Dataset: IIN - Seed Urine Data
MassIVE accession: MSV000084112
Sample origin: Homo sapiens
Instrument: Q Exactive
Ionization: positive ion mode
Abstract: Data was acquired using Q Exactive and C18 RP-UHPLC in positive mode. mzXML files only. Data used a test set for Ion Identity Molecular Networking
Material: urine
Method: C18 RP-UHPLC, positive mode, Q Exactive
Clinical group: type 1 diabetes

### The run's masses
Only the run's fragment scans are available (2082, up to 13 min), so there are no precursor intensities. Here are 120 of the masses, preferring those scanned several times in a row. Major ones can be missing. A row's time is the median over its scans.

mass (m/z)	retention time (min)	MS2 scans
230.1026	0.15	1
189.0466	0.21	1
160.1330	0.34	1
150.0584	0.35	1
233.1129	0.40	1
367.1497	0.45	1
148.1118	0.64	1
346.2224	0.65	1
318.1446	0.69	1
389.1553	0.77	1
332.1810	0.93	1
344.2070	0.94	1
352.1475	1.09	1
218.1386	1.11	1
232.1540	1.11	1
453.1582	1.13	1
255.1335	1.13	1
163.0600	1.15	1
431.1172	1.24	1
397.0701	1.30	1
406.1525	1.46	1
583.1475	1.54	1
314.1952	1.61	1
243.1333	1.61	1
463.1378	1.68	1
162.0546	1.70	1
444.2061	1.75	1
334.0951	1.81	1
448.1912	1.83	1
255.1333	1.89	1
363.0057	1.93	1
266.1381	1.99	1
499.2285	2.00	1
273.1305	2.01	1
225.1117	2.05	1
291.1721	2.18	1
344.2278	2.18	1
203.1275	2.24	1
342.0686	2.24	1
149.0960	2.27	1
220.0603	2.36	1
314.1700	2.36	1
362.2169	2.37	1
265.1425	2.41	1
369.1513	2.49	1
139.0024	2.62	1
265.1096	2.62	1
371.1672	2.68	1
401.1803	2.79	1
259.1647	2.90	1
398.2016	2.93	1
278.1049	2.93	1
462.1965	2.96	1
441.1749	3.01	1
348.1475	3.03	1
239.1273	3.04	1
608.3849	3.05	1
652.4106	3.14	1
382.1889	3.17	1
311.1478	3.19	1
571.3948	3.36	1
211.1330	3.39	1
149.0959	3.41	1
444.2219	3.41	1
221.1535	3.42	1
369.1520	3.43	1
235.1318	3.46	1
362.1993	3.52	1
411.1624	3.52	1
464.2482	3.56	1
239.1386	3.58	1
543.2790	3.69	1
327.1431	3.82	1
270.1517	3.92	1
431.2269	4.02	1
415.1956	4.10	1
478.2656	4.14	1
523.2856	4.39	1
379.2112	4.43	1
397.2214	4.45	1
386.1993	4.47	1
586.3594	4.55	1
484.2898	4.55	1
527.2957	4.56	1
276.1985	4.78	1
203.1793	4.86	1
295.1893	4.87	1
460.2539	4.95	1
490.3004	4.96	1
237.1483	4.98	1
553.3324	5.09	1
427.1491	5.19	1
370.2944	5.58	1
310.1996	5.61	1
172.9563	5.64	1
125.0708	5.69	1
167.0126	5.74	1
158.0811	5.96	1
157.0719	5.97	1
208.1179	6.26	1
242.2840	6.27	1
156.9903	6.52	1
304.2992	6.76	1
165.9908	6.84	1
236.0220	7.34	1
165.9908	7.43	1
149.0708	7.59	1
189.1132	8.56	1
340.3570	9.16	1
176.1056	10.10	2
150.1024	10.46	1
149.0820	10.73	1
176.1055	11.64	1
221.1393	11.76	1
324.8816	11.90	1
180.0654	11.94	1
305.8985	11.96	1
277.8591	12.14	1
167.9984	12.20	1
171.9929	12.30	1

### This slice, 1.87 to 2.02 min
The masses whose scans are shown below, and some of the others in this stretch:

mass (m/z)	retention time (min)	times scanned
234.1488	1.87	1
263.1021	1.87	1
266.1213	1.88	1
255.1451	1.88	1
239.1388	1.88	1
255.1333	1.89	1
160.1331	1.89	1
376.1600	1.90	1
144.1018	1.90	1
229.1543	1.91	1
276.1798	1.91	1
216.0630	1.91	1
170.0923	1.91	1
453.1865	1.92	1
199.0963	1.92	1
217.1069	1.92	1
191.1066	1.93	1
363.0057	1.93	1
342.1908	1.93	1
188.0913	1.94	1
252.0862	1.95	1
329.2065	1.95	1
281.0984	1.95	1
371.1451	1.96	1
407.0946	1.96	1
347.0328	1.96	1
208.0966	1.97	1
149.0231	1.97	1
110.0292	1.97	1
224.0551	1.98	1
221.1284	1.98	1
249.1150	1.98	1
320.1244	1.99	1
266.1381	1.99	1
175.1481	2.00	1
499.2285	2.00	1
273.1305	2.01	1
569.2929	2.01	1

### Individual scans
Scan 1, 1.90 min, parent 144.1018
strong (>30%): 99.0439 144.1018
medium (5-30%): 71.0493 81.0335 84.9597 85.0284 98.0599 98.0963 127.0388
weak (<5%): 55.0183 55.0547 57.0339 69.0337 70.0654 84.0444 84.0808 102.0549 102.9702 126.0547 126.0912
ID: The ion is C7H14NO2+. (p = 1.00).
Annotated peaks: 144.1018 = C7H14NO2+ precursor; 99.0439 = C5H7O2+; 98.0963 = C6H12N+; 98.0599 = C5H8NO+; 85.0284 = C4H5O2+; 81.0335 = C5H5O+; 71.0493 = C4H7O+; 69.0337 = C4H5O+

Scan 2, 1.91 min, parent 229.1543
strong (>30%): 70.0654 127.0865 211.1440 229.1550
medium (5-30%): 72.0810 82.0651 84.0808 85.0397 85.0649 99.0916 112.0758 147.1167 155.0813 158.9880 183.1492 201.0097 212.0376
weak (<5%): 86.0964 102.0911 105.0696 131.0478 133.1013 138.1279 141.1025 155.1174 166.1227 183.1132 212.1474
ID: Likely formula C11H20N2O3 ([M+H]+, ion C11H21N2O3+). (p = 0.94).
Annotated peaks: 229.1550 = C11H21N2O3+ precursor; 211.1440 = C11H19N2O2+; 183.1492 = C10H19N2O+; 155.0813 = C7H11N2O2+; 138.1279 = C9H16N+; 127.0865 = C6H11N2O+; 112.0758 = C6H10NO+; 99.0916 = C5H11N2+; 85.0649 = C5H9O+; 85.0397 = C3H5N2O+; 84.0808 = C5H10N+; 82.0651 = C5H8N+; 72.0810 = C4H10N+; 70.0654 = C4H8N+

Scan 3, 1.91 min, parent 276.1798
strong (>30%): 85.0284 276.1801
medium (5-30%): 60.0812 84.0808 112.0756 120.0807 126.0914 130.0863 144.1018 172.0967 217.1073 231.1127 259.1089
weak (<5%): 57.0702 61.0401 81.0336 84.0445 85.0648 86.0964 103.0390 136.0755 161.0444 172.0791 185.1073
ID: CAR 6:0;O, C13H25NO5, [M+H]+; acylcarnitine by its class-specific fragments.
Annotated peaks: 276.1801 = C13H26NO5+ precursor; 217.1073 = C10H17O5+; 172.0967 = C8H14NO3+; 144.1018 = C7H14NO2+; 130.0863 = C6H12NO2+; 126.0914 = C7H12NO+; 120.0807 = C8H10N+; 112.0756 = C6H10NO+; 85.0284 = C4H5O2+; 84.0808 = C5H10N+; 60.0812 = C3H10N+; 57.0702 = C4H9+

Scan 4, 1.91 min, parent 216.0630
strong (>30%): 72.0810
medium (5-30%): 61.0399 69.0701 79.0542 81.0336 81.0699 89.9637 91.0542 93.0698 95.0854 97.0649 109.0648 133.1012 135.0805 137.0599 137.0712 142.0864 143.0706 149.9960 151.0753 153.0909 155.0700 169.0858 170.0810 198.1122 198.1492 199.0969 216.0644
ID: Tentative composition C10H11NNaO3+. Another ion of the same compound would help confirm this.

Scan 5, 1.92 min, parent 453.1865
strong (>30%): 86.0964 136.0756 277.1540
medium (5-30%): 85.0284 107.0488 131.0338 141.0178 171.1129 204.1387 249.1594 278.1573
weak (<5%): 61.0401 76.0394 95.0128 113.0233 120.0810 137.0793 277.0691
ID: Likely formula C21H28N2O9 ([M+H]+, ion C21H29N2O9+). (p = 0.99).
Annotated peaks: 277.1540 = C15H21N2O3+; 249.1594 = C14H21N2O2+; 204.1387 = C13H18NO+; 171.1129 = C8H15N2O2+; 141.0178 = C6H5O4+; 136.0756 = C8H10NO+; 131.0338 = C5H7O4+; 107.0488 = C7H7O+; 86.0964 = C5H12N+; 85.0284 = C4H5O2+
Chance of each structure for C21H28N2O9 [M+H]+: CC(C)CC1NC(=O)C(Cc2ccc(OC3OC(C(=O)O)C(O)C(O)C3O)cc2)NC1=O (in silico) 0.16; CCC(C)C1NC(=O)C(Cc2ccc(OC3OC(C(=O)O)C(O)C(O)C3O)cc2)NC1=O (in silico) 0.05; something else 0.79

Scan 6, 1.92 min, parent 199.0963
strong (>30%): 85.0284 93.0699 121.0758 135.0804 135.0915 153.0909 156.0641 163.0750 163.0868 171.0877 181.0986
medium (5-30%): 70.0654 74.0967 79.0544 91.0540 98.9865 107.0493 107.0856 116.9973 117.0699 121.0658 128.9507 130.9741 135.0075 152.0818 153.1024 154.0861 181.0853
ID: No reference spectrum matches. Formula: undetermined. Mass differences fit H2O to 181.0853, 2 H2O to 163.0750, CH2O2 to 153.0909, CH2O2 + H2O to 135.0804. Small ions: 154.0861 C8H12NO2+, 153.1024 C8H13N2O+, 152.0818 C7H10N3O+, 135.0915 C8H11N2+, 135.0804 C9H11O+, 121.0758 C7H9N2+, 107.0856 C8H11+, 107.0493 C7H7O+, 93.0699 C7H9+, 91.0540 C7H7+, 85.0284 C4H5O2+, 79.0544 C6H7+, 70.0654 C4H8N+. Often a marker: 91.0540 (benzyl or tropylium), 70.0654 (proline immonium); isomers are possible.

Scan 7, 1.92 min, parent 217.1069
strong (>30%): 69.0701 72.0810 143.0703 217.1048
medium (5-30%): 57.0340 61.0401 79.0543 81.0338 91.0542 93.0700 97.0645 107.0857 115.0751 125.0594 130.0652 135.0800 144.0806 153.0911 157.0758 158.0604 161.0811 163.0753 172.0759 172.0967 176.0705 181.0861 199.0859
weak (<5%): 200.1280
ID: Tentative composition C10H17O5+. (p = 0.81).
Annotated peaks: 217.1048 = C10H17O5+ precursor; 181.0861 = C10H13O3+; 163.0753 = C10H11O2+; 161.0811 = C7H13O4+; 153.0911 = C9H13O2+; 143.0703 = C7H11O3+; 135.0800 = C9H11O+; 125.0594 = C7H9O2+; 115.0751 = C6H11O2+; 107.0857 = C8H11+; 97.0645 = C6H9O+; 93.0700 = C7H9+; 91.0542 = C7H7+; 81.0338 = C5H5O+; 79.0543 = C6H7+; 69.0701 = C5H9+; 57.0340 = C3H5O+

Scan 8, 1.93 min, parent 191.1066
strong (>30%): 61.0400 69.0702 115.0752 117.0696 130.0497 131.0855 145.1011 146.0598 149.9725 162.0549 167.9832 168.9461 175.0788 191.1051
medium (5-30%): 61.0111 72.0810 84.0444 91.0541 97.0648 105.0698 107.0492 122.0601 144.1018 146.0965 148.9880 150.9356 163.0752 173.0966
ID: The ion is C12H15O2+. Some main peaks are unassigned, so the spectrum may be mixed.

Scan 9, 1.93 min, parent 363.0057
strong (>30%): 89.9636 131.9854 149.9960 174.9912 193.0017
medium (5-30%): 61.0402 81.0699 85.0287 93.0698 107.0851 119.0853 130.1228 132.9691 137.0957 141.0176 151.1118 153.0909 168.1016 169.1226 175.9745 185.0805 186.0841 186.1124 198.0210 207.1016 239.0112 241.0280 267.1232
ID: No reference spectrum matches. Formula: undetermined. Small ions: 151.1118 C10H15O+, 137.0957 C9H13O+, 130.1228 C7H16NO+, 119.0853 C9H11+, 107.0851 C8H11+, 93.0698 C7H9+, 85.0287 C4H5O2+, 81.0699 C6H9+.

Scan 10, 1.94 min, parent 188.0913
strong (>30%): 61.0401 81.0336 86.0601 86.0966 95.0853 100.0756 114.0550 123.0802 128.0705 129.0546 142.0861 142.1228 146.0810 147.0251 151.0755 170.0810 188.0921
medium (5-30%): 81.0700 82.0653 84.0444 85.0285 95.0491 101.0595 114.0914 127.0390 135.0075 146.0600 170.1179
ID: Likely formula C8H13NO4 ([M+H]+, ion C8H14NO4+). (p = 0.72).
Annotated peaks: 188.0921 = C8H14NO4+ precursor; 170.0810 = C8H12NO3+; 146.0810 = C6H12NO3+; 142.0861 = C7H12NO2+; 129.0546 = C6H9O3+; 128.0705 = C6H10NO2+; 127.0390 = C6H7O3+; 114.0914 = C6H12NO+; 114.0550 = C5H8NO2+; 101.0595 = C5H9O2+; 100.0756 = C5H10NO+; 95.0853 = C7H11+; 95.0491 = C6H7O+; 86.0966 = C5H12N+; 86.0601 = C4H8NO+; 85.0285 = C4H5O2+; 84.0444 = C4H6NO+; 82.0653 = C5H8N+; 81.0700 = C6H9+; 81.0336 = C5H5O+

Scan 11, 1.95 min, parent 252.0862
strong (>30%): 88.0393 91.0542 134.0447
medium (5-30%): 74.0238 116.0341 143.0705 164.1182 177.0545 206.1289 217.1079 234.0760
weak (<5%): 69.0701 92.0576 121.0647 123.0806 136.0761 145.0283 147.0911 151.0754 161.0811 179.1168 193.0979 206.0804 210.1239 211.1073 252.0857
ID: [M+H]+ of Phenylacetylaspartic acid (C12H13NO5); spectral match. OC(=O)C(CC(=O)O)NC(=O)Cc1ccccc1 Regioisomers cannot be ruled out by MS2.
Annotated peaks: 252.0857 = C12H14NO5+ precursor; 234.0760 = C12H12NO4+; 206.0804 = C11H12NO3+; 136.0761 = C8H10NO+ (*NC(=O)Cc1ccccc1); 134.0447 = C4H8NO4+ (*NC(CC(=O)O)C(=O)O); 116.0341 = C4H6NO3+; 91.0542 = C7H7+ benzyl/tropylium; 88.0393 = C3H6NO2+; 74.0238 = C2H4NO2+

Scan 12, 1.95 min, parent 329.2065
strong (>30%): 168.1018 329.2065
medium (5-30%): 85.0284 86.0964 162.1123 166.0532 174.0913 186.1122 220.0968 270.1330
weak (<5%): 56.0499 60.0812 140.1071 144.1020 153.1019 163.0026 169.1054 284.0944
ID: Likely formula C16H28N2O5 ([M+H]+, ion C16H29N2O5+). (p = 0.81).
Annotated peaks: 329.2065 = C16H29N2O5+ precursor; 270.1330 = C13H20NO5+; 186.1122 = C9H16NO3+; 174.0913 = C11H12NO+; 168.1018 = C9H14NO2+; 162.1123 = C7H16NO3+; 86.0964 = C5H12N+; 85.0284 = C4H5O2+
Chance of each structure for C16H28N2O5 [M+H]+: C[N+](C)(C)CC(CC(=O)[O-])OC(=O)CCC(=O)N1CCCCC1 (in silico) 0.18; something else 0.82

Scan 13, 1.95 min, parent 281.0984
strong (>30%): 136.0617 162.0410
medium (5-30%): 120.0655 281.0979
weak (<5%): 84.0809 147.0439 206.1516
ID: [M+H]+ of C10H12N6O4; best candidate, uncertain: 3-hydroxy-2-(7H-purin-6-ylcarbamoylamino)butanoic acid, CC(O)C(NC(=O)Nc1ncnc2nc[nH]c12)C(=O)O. (p = 0.66).
Annotated peaks: 281.0979 = C10H13N6O4+ precursor; 162.0410 = C6H4N5O+; 136.0617 = C5H6N5+; 120.0655 = C4H10NO3+
Chance of each structure for C10H12N6O4 [M+H]+: 3-hydroxy-2-(7H-purin-6-ylcarbamoylamino)butanoic acid, CC(O)C(NC(=O)Nc1ncnc2nc[nH]c12)C(=O)O 0.66; something else 0.34

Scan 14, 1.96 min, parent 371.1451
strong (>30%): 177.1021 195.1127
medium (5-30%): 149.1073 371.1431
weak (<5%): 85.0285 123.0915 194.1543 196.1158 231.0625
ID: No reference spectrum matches. Formula candidates: C17H27N2O3S2+ 0.61; C16H23N2O8+ 0.34. The first would be C17H26N2O3S2 as [M+H]+. If C17H27N2O3S2+: peaks explained: 195.1127 C10H15N2O2+, 177.1021 C10H13N2O+, 149.1073 C9H13N2+.

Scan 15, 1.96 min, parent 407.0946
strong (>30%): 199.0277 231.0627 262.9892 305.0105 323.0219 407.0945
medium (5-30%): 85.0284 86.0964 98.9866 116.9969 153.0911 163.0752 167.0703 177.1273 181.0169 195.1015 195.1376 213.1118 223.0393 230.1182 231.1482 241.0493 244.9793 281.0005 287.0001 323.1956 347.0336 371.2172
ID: Likely formula C17H20O10 ([M+Na]+, ion C17H20NaO10+). Some main peaks are unassigned, so the spectrum may be mixed.

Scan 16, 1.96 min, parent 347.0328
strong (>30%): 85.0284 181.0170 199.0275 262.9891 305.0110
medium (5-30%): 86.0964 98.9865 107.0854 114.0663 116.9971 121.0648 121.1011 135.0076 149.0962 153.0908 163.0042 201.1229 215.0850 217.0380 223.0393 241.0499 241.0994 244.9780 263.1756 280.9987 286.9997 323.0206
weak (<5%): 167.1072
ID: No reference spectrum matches. Formula: undetermined. Small ions: 121.1011 C9H13+, 121.0648 C8H9O+, 114.0663 C4H8N3O+, 107.0854 C8H11+, 86.0964 C5H12N+, 85.0284 C4H5O2+.

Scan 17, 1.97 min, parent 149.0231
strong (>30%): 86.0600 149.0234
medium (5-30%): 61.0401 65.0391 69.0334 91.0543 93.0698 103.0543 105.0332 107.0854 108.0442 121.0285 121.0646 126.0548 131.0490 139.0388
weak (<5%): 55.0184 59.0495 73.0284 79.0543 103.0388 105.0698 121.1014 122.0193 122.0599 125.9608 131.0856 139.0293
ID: Tentative composition C8H5O3+.

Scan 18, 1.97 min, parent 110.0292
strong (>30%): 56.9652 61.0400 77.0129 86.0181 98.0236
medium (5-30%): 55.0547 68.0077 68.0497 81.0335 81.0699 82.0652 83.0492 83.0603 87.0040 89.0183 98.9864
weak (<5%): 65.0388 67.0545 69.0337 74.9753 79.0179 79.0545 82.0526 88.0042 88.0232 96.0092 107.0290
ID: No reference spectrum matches. Formula: undetermined.

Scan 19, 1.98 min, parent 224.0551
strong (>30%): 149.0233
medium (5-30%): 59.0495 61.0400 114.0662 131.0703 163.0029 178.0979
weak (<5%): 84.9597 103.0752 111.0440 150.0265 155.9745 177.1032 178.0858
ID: The ion is C10H10NO5+. (p = 0.98).
Annotated peaks: 149.0233 = C8H5O3+

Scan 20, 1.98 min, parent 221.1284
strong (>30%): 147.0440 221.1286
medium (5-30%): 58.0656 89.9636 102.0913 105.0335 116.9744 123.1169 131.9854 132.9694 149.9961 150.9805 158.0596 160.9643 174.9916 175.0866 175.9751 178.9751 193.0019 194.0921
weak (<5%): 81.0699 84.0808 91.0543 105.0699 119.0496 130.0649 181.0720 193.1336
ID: Likely formula C12H16N2O2 ([M+H]+, ion C12H17N2O2+).

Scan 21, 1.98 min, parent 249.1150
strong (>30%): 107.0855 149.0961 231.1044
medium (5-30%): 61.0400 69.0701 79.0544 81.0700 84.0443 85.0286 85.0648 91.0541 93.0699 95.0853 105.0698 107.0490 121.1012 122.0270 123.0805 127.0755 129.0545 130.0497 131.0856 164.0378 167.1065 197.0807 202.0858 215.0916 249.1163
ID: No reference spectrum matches. Formula: undetermined. Mass differences fit H2O to 231.1044. Small ions: 131.0856 C10H11+, 129.0545 C6H9O3+, 127.0755 C7H11O2+, 121.1012 C9H13+, 107.0855 C8H11+, 105.0698 C8H9+, 95.0853 C7H11+, 93.0699 C7H9+, 91.0541 C7H7+, 85.0648 C5H9O+, 85.0286 C4H5O2+, 81.0700 C6H9+, 79.0544 C6H7+, 69.0701 C5H9+.

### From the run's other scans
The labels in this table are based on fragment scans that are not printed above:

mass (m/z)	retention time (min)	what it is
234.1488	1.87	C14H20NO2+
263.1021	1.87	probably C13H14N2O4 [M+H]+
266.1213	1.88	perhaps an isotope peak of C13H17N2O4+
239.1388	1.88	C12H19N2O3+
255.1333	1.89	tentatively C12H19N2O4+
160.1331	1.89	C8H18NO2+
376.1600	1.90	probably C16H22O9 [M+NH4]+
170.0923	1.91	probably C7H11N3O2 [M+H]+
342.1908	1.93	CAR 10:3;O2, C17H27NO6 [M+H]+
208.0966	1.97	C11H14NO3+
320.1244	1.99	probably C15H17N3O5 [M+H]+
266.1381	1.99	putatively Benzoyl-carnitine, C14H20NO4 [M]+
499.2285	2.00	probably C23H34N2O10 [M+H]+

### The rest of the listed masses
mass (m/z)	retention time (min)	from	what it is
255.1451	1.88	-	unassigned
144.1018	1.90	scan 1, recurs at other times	C7H14NO2+ (perhaps background, or a peak's tail)
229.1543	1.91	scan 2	probably C11H20N2O3 [M+H]+
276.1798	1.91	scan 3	CAR 6:0;O, C13H25NO5 [M+H]+
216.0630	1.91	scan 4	tentatively C10H11NNaO3+
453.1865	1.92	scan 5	probably C21H28N2O9 [M+H]+
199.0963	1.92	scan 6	unassigned
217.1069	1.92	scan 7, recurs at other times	tentatively C10H17O5+ (perhaps background, or a peak's tail)
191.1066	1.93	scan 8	probably C12H15O2+ (the spectrum may be mixed)
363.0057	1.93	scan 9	unassigned
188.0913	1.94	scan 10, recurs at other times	probably C8H13NO4 [M+H]+ (perhaps background, or a peak's tail)
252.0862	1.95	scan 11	putatively Phenylacetylaspartic acid, C12H13NO5 [M+H]+
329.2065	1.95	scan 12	probably C16H28N2O5 [M+H]+
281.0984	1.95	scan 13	tentatively 3-hydroxy-2-(7H-purin-6-ylcarbamoylamino)butanoic acid, C10H12N6O4 [M+H]+
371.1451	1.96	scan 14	unassigned
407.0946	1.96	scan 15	probably C17H20O10 [M+Na]+ (the spectrum may be mixed)
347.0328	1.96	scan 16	unassigned
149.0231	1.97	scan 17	tentatively C8H5O3+
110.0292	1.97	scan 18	unassigned
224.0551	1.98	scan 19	C10H10NO5+
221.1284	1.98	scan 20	probably C12H16N2O2 [M+H]+
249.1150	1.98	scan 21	unassigned
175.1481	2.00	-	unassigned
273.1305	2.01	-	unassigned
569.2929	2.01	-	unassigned